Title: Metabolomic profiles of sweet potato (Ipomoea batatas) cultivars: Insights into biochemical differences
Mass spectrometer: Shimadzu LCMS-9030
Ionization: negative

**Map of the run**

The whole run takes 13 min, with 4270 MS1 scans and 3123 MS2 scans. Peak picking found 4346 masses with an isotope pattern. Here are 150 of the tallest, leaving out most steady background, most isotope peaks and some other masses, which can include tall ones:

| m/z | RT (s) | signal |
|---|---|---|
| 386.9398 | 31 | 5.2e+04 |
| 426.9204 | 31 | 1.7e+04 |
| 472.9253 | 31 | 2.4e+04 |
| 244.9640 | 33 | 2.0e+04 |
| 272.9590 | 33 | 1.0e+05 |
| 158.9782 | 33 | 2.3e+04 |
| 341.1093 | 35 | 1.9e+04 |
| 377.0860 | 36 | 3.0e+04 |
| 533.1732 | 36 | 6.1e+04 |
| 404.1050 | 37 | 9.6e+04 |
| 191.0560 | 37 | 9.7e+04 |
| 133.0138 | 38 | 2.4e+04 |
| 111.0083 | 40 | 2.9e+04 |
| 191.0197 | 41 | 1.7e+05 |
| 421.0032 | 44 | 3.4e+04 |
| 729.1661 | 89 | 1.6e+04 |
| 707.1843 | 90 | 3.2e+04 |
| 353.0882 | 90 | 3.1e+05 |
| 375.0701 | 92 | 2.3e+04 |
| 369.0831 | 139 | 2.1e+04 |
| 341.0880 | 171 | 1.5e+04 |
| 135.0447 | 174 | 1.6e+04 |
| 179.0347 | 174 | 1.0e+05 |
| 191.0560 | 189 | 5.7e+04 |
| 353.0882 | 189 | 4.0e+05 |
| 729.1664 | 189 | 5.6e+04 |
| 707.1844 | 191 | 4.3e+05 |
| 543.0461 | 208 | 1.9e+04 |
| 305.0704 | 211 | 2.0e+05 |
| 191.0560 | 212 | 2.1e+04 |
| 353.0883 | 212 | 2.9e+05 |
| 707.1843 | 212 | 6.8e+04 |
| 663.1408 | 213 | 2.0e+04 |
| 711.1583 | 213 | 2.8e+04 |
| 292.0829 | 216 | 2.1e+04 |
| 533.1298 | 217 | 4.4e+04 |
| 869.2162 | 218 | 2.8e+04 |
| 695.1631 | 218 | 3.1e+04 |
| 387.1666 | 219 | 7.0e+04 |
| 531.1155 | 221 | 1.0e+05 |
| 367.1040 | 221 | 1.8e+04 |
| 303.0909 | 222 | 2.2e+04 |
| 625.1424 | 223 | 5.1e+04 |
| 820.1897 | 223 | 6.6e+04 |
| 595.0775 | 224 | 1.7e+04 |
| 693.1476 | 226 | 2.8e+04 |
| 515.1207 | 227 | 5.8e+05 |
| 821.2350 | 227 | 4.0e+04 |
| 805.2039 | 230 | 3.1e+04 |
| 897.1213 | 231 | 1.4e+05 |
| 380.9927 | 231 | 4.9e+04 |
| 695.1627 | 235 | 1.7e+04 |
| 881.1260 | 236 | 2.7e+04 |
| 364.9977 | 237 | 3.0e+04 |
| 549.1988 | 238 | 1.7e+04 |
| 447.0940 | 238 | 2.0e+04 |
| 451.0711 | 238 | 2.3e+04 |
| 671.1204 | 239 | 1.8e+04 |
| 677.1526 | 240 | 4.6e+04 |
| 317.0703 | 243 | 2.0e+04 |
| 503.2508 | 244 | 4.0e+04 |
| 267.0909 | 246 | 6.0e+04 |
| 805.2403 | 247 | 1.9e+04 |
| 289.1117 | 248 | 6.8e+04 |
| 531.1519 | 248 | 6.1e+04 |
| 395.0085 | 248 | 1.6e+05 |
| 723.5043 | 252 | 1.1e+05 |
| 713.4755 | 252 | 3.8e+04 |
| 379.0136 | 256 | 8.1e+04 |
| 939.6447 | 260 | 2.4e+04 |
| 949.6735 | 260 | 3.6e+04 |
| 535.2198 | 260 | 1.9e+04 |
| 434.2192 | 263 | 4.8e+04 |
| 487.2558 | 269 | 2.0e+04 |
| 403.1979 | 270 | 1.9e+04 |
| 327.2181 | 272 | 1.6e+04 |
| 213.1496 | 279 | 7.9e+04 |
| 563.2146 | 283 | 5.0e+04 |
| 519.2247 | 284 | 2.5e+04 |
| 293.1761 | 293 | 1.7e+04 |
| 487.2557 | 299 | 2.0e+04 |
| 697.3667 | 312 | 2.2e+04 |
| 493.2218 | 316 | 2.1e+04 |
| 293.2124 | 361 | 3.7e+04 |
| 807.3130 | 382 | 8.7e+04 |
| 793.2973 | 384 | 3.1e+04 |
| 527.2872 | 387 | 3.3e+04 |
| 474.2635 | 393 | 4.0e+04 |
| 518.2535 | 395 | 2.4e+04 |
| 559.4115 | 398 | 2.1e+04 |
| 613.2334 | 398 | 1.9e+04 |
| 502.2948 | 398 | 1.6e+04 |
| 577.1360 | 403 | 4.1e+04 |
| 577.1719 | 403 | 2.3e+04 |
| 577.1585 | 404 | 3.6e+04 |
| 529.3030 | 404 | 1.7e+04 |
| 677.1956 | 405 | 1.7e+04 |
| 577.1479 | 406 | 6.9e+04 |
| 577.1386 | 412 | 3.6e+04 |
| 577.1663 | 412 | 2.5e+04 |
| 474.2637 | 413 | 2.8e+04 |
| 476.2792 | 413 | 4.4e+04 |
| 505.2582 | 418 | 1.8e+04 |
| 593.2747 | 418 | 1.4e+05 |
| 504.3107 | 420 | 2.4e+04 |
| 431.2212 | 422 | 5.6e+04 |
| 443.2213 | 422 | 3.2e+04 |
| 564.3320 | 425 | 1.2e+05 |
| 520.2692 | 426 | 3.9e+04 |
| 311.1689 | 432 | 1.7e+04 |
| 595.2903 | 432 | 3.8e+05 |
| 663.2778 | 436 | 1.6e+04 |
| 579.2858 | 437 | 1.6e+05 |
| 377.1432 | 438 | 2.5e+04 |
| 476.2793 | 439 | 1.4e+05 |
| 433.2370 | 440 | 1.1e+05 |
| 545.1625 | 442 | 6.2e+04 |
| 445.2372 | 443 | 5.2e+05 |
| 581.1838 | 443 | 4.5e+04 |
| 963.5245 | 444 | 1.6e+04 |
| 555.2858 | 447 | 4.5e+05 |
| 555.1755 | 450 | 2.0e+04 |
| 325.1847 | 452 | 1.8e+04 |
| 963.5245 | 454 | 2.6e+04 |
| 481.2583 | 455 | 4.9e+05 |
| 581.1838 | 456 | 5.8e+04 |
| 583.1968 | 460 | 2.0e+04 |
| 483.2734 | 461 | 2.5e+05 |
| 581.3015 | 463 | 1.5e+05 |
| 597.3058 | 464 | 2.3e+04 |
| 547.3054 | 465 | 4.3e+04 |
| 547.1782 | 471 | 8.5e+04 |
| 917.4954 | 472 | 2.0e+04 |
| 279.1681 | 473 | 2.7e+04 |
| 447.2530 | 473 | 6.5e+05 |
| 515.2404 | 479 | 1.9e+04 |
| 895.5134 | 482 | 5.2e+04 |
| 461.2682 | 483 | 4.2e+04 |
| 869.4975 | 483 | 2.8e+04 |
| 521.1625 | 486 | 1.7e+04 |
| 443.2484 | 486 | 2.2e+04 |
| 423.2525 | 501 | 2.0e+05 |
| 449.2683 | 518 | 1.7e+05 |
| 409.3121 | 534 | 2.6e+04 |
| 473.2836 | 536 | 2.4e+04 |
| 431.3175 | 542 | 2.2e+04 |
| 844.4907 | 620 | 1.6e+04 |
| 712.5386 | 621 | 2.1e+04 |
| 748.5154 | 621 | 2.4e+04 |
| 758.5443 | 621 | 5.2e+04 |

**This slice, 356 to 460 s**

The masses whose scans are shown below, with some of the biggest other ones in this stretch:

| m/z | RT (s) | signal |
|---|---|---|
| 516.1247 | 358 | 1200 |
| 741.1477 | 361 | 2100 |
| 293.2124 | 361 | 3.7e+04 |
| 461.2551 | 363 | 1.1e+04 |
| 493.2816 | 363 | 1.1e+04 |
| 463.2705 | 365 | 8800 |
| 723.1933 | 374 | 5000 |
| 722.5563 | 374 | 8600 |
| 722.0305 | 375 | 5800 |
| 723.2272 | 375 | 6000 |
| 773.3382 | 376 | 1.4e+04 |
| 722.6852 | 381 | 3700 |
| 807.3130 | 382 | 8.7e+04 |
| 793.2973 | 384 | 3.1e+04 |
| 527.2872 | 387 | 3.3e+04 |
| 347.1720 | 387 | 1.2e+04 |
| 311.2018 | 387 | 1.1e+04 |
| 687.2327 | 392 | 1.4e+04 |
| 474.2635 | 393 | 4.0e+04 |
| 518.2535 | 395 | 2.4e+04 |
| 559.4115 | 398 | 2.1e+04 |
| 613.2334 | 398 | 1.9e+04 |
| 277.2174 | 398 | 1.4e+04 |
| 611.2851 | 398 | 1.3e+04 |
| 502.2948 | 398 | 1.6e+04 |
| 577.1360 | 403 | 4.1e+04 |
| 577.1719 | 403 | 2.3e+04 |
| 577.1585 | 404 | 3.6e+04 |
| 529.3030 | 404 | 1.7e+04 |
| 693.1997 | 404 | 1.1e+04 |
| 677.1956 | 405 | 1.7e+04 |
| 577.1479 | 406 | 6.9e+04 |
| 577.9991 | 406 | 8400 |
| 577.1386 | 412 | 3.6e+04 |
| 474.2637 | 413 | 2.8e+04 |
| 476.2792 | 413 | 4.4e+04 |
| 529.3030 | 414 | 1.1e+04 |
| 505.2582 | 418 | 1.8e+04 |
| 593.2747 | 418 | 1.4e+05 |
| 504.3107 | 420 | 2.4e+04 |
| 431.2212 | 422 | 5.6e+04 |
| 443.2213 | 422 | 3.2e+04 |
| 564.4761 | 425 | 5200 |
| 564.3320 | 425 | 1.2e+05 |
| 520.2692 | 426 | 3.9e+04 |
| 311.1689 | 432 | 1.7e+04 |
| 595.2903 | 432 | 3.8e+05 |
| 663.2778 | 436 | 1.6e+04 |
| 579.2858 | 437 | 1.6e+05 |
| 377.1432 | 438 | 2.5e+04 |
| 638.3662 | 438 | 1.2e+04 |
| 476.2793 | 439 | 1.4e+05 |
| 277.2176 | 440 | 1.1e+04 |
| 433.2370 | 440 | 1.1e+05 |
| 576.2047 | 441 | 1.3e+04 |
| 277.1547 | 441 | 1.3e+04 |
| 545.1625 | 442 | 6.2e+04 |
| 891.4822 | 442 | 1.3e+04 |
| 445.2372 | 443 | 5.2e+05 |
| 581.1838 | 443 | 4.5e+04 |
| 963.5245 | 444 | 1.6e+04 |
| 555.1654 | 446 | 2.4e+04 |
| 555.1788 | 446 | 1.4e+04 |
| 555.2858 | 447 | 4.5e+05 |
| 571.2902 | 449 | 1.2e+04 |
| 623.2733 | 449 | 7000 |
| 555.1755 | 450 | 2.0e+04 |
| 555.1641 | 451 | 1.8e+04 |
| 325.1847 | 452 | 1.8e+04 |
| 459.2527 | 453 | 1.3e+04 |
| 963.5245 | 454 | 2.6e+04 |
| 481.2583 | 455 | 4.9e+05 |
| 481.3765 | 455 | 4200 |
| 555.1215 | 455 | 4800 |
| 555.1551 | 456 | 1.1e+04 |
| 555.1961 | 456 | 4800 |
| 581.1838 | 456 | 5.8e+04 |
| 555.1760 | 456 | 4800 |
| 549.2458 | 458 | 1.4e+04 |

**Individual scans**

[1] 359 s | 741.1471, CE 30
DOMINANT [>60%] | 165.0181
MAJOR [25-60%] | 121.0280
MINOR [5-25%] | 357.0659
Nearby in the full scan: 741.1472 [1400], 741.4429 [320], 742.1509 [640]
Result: Tentatively O=C(O)c1ccc(C(=O)OCCOC(=O)c2ccc(C(=O)OCCOC(=O)c3ccc(C(=O)OCCOC(=O)c4ccc(C(=O)O)cc4)cc3)cc2)cc1 (C38H30O16, [M-H]-). A better scan would help confirm this. Estimated probability 0.51.
Structure candidates for C38H30O16 [M-H]-, most likely first:
O=C(O)c1ccc(C(=O)OCCOC(=O)c2ccc(C(=O)OCCOC(=O)c3ccc(C(=O)OCCOC(=O)c4ccc(C(=O)O)cc4)cc3)cc2)cc1 0.51
none of these 0.49
Peak formulas, by exact mass:
165.0181 C8H5O4-

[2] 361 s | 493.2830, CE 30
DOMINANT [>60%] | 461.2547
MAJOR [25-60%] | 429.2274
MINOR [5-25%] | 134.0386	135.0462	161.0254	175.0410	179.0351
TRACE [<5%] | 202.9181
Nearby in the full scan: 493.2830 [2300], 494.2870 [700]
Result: C27H41O8-; most likely C27H42O8 as [M-H]-. No structure assigned. Estimated probability 0.72.
Peak formulas, by exact mass:
461.2547 C26H37O7-
429.2274 C25H33O6-
179.0351 C9H7O4-

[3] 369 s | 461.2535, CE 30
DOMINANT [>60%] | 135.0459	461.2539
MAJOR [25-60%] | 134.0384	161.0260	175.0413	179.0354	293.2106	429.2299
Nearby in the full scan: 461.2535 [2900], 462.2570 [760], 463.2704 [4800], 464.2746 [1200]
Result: Comes out with scan 2, which has this ion among its fragments, so it may be a piece formed before the scan. From this scan alone: Ion formula C26H37O7-; adduct and structure open. A better scan would help confirm this.

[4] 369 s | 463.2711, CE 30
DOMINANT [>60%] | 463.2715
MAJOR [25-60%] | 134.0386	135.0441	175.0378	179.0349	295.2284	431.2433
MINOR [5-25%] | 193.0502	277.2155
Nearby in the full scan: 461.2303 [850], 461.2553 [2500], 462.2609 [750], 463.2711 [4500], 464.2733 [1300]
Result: Ion formula probably C26H39O7-. A better scan would help confirm this. Estimated probability 0.80.
Peak formulas, by exact mass:
463.2715 C26H39O7- precursor
431.2433 C25H35O6-
295.2284 C18H31O3-
193.0502 C10H9O4-
179.0349 C9H7O4-
135.0441 C8H7O2-

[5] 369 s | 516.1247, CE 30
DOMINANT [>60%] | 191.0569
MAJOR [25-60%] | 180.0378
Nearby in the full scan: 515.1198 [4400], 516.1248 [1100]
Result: Tentatively 3,4-di-O-caffeoylquinic acid, O=C(C=Cc1ccc(O)c(O)c1)OC1CC(O)(C(=O)O)CC(O)C1OC(=O)C=Cc1ccc(O)c(O)c1 (C25H24O12, [M-H]-). What was isolated is the M+1 isotope of that ion. Estimated probability 0.67.

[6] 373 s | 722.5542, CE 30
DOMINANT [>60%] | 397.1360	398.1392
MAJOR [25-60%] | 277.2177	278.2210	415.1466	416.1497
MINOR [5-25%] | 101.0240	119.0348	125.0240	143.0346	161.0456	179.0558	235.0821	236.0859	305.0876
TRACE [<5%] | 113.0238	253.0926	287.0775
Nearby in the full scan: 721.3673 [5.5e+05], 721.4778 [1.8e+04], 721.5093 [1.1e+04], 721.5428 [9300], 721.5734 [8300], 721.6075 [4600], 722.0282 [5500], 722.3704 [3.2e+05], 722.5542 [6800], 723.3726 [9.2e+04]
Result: Reads as multiply charged ion. Another ion of the same compound would help confirm this. Estimated probability 0.90. The spectrum may be mixed.

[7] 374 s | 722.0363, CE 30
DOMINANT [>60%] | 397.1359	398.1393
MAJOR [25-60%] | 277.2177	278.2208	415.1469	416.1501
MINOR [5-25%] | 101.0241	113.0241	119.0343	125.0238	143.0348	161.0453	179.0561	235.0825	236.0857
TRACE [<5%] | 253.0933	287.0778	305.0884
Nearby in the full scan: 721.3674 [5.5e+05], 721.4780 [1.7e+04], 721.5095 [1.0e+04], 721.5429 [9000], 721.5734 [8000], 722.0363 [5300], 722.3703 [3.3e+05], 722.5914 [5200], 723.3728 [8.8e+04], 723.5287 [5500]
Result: Small ions: 113.0241 C5H5O3-, 101.0241 C4H5O3-. The spectrum may be mixed.

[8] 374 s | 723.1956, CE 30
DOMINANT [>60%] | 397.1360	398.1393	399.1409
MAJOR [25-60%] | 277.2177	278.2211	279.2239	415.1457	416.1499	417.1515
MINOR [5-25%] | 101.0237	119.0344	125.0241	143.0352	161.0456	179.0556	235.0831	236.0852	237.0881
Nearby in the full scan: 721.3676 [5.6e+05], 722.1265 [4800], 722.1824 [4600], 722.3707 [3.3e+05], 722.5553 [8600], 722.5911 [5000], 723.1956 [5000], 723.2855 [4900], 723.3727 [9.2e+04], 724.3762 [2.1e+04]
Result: Reads as multiply charged ion. Another ion of the same compound would help confirm this. Estimated probability 0.90. The spectrum may be mixed.

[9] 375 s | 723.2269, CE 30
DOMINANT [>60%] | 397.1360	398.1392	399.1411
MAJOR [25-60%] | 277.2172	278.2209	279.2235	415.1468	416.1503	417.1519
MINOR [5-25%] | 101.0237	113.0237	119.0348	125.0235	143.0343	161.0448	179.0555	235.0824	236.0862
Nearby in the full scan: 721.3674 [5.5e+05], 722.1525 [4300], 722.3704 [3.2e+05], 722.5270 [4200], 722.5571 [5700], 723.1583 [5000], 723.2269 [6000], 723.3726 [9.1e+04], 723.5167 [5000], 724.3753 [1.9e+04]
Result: Small ions: 113.0237 C5H5O3-, 101.0237 C4H5O3-. The spectrum may be mixed.

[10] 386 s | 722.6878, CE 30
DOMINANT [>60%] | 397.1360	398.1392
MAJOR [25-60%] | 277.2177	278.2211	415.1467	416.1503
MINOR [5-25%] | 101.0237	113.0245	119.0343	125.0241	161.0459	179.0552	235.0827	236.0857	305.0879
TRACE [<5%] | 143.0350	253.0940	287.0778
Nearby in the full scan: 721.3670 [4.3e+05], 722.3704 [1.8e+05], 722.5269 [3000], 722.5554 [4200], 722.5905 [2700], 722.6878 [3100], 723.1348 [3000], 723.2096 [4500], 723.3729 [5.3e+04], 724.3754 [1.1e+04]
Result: Small ions: 113.0245 C5H5O3-, 101.0237 C4H5O3-. The spectrum may be mixed.

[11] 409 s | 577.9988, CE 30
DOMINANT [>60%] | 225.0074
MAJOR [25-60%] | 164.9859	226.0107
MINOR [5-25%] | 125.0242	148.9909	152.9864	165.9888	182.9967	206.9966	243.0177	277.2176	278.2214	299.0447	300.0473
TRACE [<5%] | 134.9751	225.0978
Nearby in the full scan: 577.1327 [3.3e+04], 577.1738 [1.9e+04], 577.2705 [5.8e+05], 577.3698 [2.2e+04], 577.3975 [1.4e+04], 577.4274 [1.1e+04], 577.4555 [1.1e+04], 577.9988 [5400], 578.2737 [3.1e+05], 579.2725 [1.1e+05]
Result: Reads as multiply charged ion. Another ion of the same compound would help confirm this. Estimated probability 0.90. The spectrum may be mixed.

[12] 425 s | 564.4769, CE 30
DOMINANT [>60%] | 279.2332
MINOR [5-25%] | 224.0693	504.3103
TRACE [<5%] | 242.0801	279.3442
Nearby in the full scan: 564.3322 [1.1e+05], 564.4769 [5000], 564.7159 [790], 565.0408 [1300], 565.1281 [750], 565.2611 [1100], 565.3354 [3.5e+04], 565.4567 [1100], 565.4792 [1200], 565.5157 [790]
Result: Tentative formulas, best first: C31H67NO5P- 0.17. The spectrum may be mixed.

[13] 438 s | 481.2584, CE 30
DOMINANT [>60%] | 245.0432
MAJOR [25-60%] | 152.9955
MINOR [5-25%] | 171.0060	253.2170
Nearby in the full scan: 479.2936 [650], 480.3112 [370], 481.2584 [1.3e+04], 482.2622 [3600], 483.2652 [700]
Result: A weak lead: LPG 16:1, C22H43O9P, [M-H]-. Estimated probability 0.52.
Peak formulas, by exact mass:
253.2170 C16H29O2-
245.0432 C6H14O8P-
171.0060 C3H8O6P-
152.9955 C3H6O5P-

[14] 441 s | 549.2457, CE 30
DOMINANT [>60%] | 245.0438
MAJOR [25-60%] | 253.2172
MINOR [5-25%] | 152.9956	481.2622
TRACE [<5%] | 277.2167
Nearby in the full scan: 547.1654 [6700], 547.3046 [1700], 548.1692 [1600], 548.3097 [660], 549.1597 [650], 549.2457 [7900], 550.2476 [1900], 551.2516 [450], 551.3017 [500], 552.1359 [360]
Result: Elutes with scan 13, and together they fit one molecule, C22H43O9P, as [M-H]- there and [M-H+HCOONa]- here. Without that clue: Probably LPA 18:1, C21H41O7P, as [M+CF3COO]-. Another ion of the same compound would help confirm this. Estimated probability 0.81.
Peak formulas, by exact mass:
253.2172 C16H29O2-

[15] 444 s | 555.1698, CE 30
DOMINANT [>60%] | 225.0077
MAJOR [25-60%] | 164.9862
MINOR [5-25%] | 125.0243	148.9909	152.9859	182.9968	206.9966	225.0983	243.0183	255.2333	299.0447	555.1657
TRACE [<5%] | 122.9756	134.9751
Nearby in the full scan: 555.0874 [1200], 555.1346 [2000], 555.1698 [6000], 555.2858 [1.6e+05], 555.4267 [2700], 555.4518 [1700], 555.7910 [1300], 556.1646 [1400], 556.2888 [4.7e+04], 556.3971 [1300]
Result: Small ions: 125.0243 C6H5O3-. Tentative formulas, best first: C29H31O9S- 0.10. The spectrum may be mixed.

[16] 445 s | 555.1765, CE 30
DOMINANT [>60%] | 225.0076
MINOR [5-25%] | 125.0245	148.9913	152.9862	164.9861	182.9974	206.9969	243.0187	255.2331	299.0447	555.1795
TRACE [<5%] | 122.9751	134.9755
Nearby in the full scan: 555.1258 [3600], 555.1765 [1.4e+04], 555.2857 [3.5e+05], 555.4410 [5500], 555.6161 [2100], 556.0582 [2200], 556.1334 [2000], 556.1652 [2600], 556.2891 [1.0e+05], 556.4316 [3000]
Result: Small ions: 125.0245 C6H5O3-. Tentative formulas, best first: C22H35O14S- 0.12. The spectrum may be mixed.

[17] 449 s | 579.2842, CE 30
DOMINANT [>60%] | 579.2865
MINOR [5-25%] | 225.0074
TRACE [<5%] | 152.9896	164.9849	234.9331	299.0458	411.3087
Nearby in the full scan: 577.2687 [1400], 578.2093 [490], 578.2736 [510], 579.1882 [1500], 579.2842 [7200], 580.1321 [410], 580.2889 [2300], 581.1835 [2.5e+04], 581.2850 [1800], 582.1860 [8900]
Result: Probably SQMG 18:2, C27H48O11S, as [M-H]-. A better scan would help confirm this. Estimated probability 0.80.
Peak formulas, by exact mass:
579.2865 C27H47O11S- precursor
225.0074 C6H9O7S-

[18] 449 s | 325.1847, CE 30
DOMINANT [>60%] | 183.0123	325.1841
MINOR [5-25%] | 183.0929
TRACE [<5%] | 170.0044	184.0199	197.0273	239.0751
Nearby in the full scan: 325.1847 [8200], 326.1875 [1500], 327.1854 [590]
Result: Tentatively 4-dodecan-6-ylbenzenesulfonic acid, CCCCCCC(CCCCC)c1ccc(S(=O)(=O)O)cc1 or a related isomer (C18H30O3S, [M-H]-). Estimated probability 0.52. Class: Benzene and substituted derivatives.
Peak formulas, by exact mass:
325.1841 C18H29O3S- precursor
197.0273 C9H9O3S-
183.0123 C8H7O3S-

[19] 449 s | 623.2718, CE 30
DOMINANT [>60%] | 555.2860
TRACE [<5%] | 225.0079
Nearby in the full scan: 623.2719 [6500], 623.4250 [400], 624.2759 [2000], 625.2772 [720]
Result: Tentative formulas, best first: C35H45O6P2- 0.29.

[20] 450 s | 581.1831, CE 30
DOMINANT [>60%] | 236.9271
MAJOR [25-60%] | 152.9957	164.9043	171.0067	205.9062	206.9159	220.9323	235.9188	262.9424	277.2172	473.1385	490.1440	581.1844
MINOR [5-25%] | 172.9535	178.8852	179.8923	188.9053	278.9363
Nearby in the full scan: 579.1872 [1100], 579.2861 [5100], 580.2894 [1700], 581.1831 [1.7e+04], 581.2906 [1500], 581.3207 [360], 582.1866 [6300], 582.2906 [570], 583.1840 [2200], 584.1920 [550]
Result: No confident match or formula.

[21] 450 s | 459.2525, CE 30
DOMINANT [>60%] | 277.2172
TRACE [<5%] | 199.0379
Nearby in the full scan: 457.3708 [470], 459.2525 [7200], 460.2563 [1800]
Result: C23H40O7P-; most likely C23H41O7P as [M-H]-. No structure assigned. Estimated probability 0.81.
Structure candidates for C23H41O7P [M-H]-, most likely first:
CCC=CCC=CCC=CCCCCCCCC(=O)OCC(O)COP(=O)(O)OCC 0.43
CCCCCC=CCC=CCC=CCCCCC(=O)OCC(O)COP(=O)(O)OCC 0.22
none of these 0.35
Peak formulas, by exact mass:
277.2172 C18H29O2-

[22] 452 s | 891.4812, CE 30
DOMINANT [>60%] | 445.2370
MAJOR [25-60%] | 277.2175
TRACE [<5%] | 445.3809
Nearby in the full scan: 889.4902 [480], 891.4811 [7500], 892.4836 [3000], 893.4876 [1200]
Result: Ion formula probably C44H77O14P2-. Another ion of the same compound would help confirm this. Estimated probability 0.82.
Peak formulas, by exact mass:
277.2175 C18H29O2-

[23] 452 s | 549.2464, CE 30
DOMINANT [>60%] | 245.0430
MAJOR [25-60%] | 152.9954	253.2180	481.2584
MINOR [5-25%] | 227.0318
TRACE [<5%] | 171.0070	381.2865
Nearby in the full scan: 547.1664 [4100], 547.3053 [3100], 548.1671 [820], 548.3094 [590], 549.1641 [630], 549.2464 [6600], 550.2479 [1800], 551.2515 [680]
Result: This mass peaks at the same time as that of scan 13, and together they fit one molecule, C22H43O9P, as [M-H]- there and [M-H+HCOONa]- here. Without that clue: Probably LPA 18:1, C21H41O7P, as [M+CF3COO]-. Another ion of the same compound would help confirm this. Estimated probability 0.76.
Peak formulas, by exact mass:
253.2180 C16H29O2-

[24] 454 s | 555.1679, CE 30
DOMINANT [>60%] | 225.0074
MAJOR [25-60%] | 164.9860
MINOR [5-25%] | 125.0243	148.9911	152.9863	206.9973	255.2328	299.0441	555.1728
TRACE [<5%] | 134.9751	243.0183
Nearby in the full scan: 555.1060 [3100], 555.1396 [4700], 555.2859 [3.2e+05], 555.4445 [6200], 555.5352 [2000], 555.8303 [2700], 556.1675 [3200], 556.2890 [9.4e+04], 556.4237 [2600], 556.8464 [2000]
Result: Small ions: 125.0243 C6H5O3-. The spectrum may be mixed.

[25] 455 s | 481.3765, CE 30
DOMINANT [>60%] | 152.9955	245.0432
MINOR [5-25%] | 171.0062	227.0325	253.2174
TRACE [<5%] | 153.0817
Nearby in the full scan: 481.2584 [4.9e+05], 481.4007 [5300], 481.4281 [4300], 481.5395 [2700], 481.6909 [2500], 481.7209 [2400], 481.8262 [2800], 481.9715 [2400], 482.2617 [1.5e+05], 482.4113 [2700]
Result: Reads as multiply charged ion. Another ion of the same compound would help confirm this. Estimated probability 0.90. The spectrum may be mixed.

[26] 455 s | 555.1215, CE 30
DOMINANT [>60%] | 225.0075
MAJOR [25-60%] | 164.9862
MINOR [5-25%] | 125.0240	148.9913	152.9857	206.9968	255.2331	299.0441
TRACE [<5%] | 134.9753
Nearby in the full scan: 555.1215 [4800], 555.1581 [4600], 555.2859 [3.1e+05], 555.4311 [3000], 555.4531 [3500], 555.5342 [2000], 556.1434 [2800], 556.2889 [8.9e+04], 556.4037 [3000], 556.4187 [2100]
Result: Tentative formulas, best first: C21H31O13S2- 0.09. The spectrum may be mixed.

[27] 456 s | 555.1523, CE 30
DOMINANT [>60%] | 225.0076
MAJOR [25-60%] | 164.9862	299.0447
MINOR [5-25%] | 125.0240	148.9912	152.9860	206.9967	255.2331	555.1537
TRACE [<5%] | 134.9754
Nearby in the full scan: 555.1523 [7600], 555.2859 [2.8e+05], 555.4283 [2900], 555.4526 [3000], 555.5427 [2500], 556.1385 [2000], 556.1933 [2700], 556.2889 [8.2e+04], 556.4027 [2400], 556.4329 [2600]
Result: Tentative formulas, best first: C20H33N2O12P2- 0.11. The spectrum may be mixed.

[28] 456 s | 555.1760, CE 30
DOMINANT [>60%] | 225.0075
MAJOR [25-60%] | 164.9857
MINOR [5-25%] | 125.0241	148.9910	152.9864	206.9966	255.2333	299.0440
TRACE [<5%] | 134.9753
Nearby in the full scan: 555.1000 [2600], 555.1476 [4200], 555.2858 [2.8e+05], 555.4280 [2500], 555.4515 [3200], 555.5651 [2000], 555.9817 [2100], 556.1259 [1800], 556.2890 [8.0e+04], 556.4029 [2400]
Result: Tentative formulas, best first: C22H35O14S- 0.13. The spectrum may be mixed.

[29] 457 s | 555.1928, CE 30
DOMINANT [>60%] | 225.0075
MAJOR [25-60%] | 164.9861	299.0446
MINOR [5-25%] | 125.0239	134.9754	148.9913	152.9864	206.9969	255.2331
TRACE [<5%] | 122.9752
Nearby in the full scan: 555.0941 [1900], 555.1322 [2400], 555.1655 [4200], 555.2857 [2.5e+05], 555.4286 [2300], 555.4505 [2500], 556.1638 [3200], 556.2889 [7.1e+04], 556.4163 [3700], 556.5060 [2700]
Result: Tentative formulas, best first: C26H35O11S- 0.34. The spectrum may be mixed.

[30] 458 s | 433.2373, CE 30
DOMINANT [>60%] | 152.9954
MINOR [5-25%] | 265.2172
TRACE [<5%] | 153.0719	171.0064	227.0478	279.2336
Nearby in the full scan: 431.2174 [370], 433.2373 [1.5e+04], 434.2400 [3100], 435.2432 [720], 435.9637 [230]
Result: Probably LPA 18:2, C21H39O7P, as [M-H]-. Estimated probability 0.83.
Peak formulas, by exact mass:
279.2336 C18H31O2-
265.2172 C17H29O2-
152.9954 C3H6O5P-

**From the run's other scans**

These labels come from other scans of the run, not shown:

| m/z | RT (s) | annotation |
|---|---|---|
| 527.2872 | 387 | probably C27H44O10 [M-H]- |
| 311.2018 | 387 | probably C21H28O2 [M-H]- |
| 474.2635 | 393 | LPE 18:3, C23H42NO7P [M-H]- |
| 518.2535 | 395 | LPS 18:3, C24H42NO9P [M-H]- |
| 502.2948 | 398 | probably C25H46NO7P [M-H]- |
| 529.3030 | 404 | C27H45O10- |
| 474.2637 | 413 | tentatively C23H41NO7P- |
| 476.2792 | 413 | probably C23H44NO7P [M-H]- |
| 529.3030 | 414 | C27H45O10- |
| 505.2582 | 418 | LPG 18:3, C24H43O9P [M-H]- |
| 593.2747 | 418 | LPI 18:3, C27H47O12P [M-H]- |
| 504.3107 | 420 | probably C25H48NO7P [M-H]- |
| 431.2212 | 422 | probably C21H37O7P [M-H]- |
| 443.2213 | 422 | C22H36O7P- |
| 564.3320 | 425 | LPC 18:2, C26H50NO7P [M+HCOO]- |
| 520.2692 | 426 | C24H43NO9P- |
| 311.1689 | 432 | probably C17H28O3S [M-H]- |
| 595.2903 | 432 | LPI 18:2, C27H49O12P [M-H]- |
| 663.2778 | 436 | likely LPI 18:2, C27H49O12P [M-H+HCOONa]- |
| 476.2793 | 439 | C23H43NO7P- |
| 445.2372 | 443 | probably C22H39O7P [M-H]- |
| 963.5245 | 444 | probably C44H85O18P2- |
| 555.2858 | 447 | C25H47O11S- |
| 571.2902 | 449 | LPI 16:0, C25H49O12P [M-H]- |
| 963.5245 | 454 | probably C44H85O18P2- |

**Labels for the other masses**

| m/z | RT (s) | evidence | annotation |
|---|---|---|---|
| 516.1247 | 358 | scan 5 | perhaps an isotope peak of C25H23O12- |
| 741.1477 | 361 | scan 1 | tentatively O=C(O)c1ccc(C(=O)OCCOC(=O)c2ccc(C(=O)OCCOC(=O)c3ccc(C(=O)OCCOC(=O)c4ccc(C(=O)O)cc4)cc3)cc2)cc1, C38H30O16 [M-H]-, usually a lab contaminant |
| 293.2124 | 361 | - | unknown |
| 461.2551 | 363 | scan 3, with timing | C26H37O7-, probably an in-source fragment of the molecule that gives 493.2816 (C27H42O8) |
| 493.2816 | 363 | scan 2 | probably C27H42O8 [M-H]- |
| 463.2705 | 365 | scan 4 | tentatively C26H39O7- |
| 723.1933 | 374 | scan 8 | probably a multiply charged ion |
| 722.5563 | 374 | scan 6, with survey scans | probably an isotope peak of 722.2128 |
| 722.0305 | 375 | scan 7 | unknown |
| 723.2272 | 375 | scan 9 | unknown |
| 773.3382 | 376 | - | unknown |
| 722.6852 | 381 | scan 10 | unknown |
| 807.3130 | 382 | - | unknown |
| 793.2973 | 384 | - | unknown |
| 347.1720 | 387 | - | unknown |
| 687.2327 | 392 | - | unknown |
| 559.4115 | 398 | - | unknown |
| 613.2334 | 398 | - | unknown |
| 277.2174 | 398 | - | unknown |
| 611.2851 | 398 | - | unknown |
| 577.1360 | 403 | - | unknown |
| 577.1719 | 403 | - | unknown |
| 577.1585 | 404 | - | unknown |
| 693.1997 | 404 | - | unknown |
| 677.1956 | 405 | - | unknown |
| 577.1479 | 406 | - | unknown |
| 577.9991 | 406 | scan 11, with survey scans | probably an isotope peak of 577.6570 |
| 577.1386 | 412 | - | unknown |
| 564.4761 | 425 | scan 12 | unknown |
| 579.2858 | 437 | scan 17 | likely SQMG 18:2, C27H48O11S [M-H]- |
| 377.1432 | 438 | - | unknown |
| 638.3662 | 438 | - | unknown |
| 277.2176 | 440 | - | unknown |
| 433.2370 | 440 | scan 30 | likely LPA 18:2, C21H39O7P [M-H]- |
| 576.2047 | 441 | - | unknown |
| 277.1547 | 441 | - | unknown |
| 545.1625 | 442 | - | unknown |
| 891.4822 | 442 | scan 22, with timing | probably [2M-H]- of the molecule that gives 445.2372 (C22H39O7P) |
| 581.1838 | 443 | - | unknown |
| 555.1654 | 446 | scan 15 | unknown |
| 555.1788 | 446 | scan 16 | unknown |
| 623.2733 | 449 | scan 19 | unknown |
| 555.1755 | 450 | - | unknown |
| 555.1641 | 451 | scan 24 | unknown |
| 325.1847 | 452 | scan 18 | tentatively 4-dodecan-6-ylbenzenesulfonic acid or an isomer, C18H30O3S [M-H]-, usually a lab contaminant |
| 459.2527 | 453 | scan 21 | probably C23H41O7P [M-H]- |
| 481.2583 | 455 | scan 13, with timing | tentatively LPG 16:1, C22H43O9P [M-H]-, though it may just be [M+HCOO]- of the molecule that gives 549.2458 (likely LPA 18:1) |
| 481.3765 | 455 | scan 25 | probably a multiply charged ion |
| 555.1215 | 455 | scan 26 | unknown |
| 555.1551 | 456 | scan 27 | unknown |
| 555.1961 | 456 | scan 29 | unknown |
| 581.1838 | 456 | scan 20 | unknown |
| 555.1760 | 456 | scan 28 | unknown |
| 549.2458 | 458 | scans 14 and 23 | likely LPA 18:1, C21H41O7P [M+CF3COO]- |

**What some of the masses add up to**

- At 363 s, 2 masses probably come from one molecule, C27H42O8: 493.2816 [M-H]- and 461.2551 fragment.
- At 443 s, 2 masses probably come from one molecule, C22H39O7P: 445.2372 [M-H]- and 891.4822 [2M-H]-.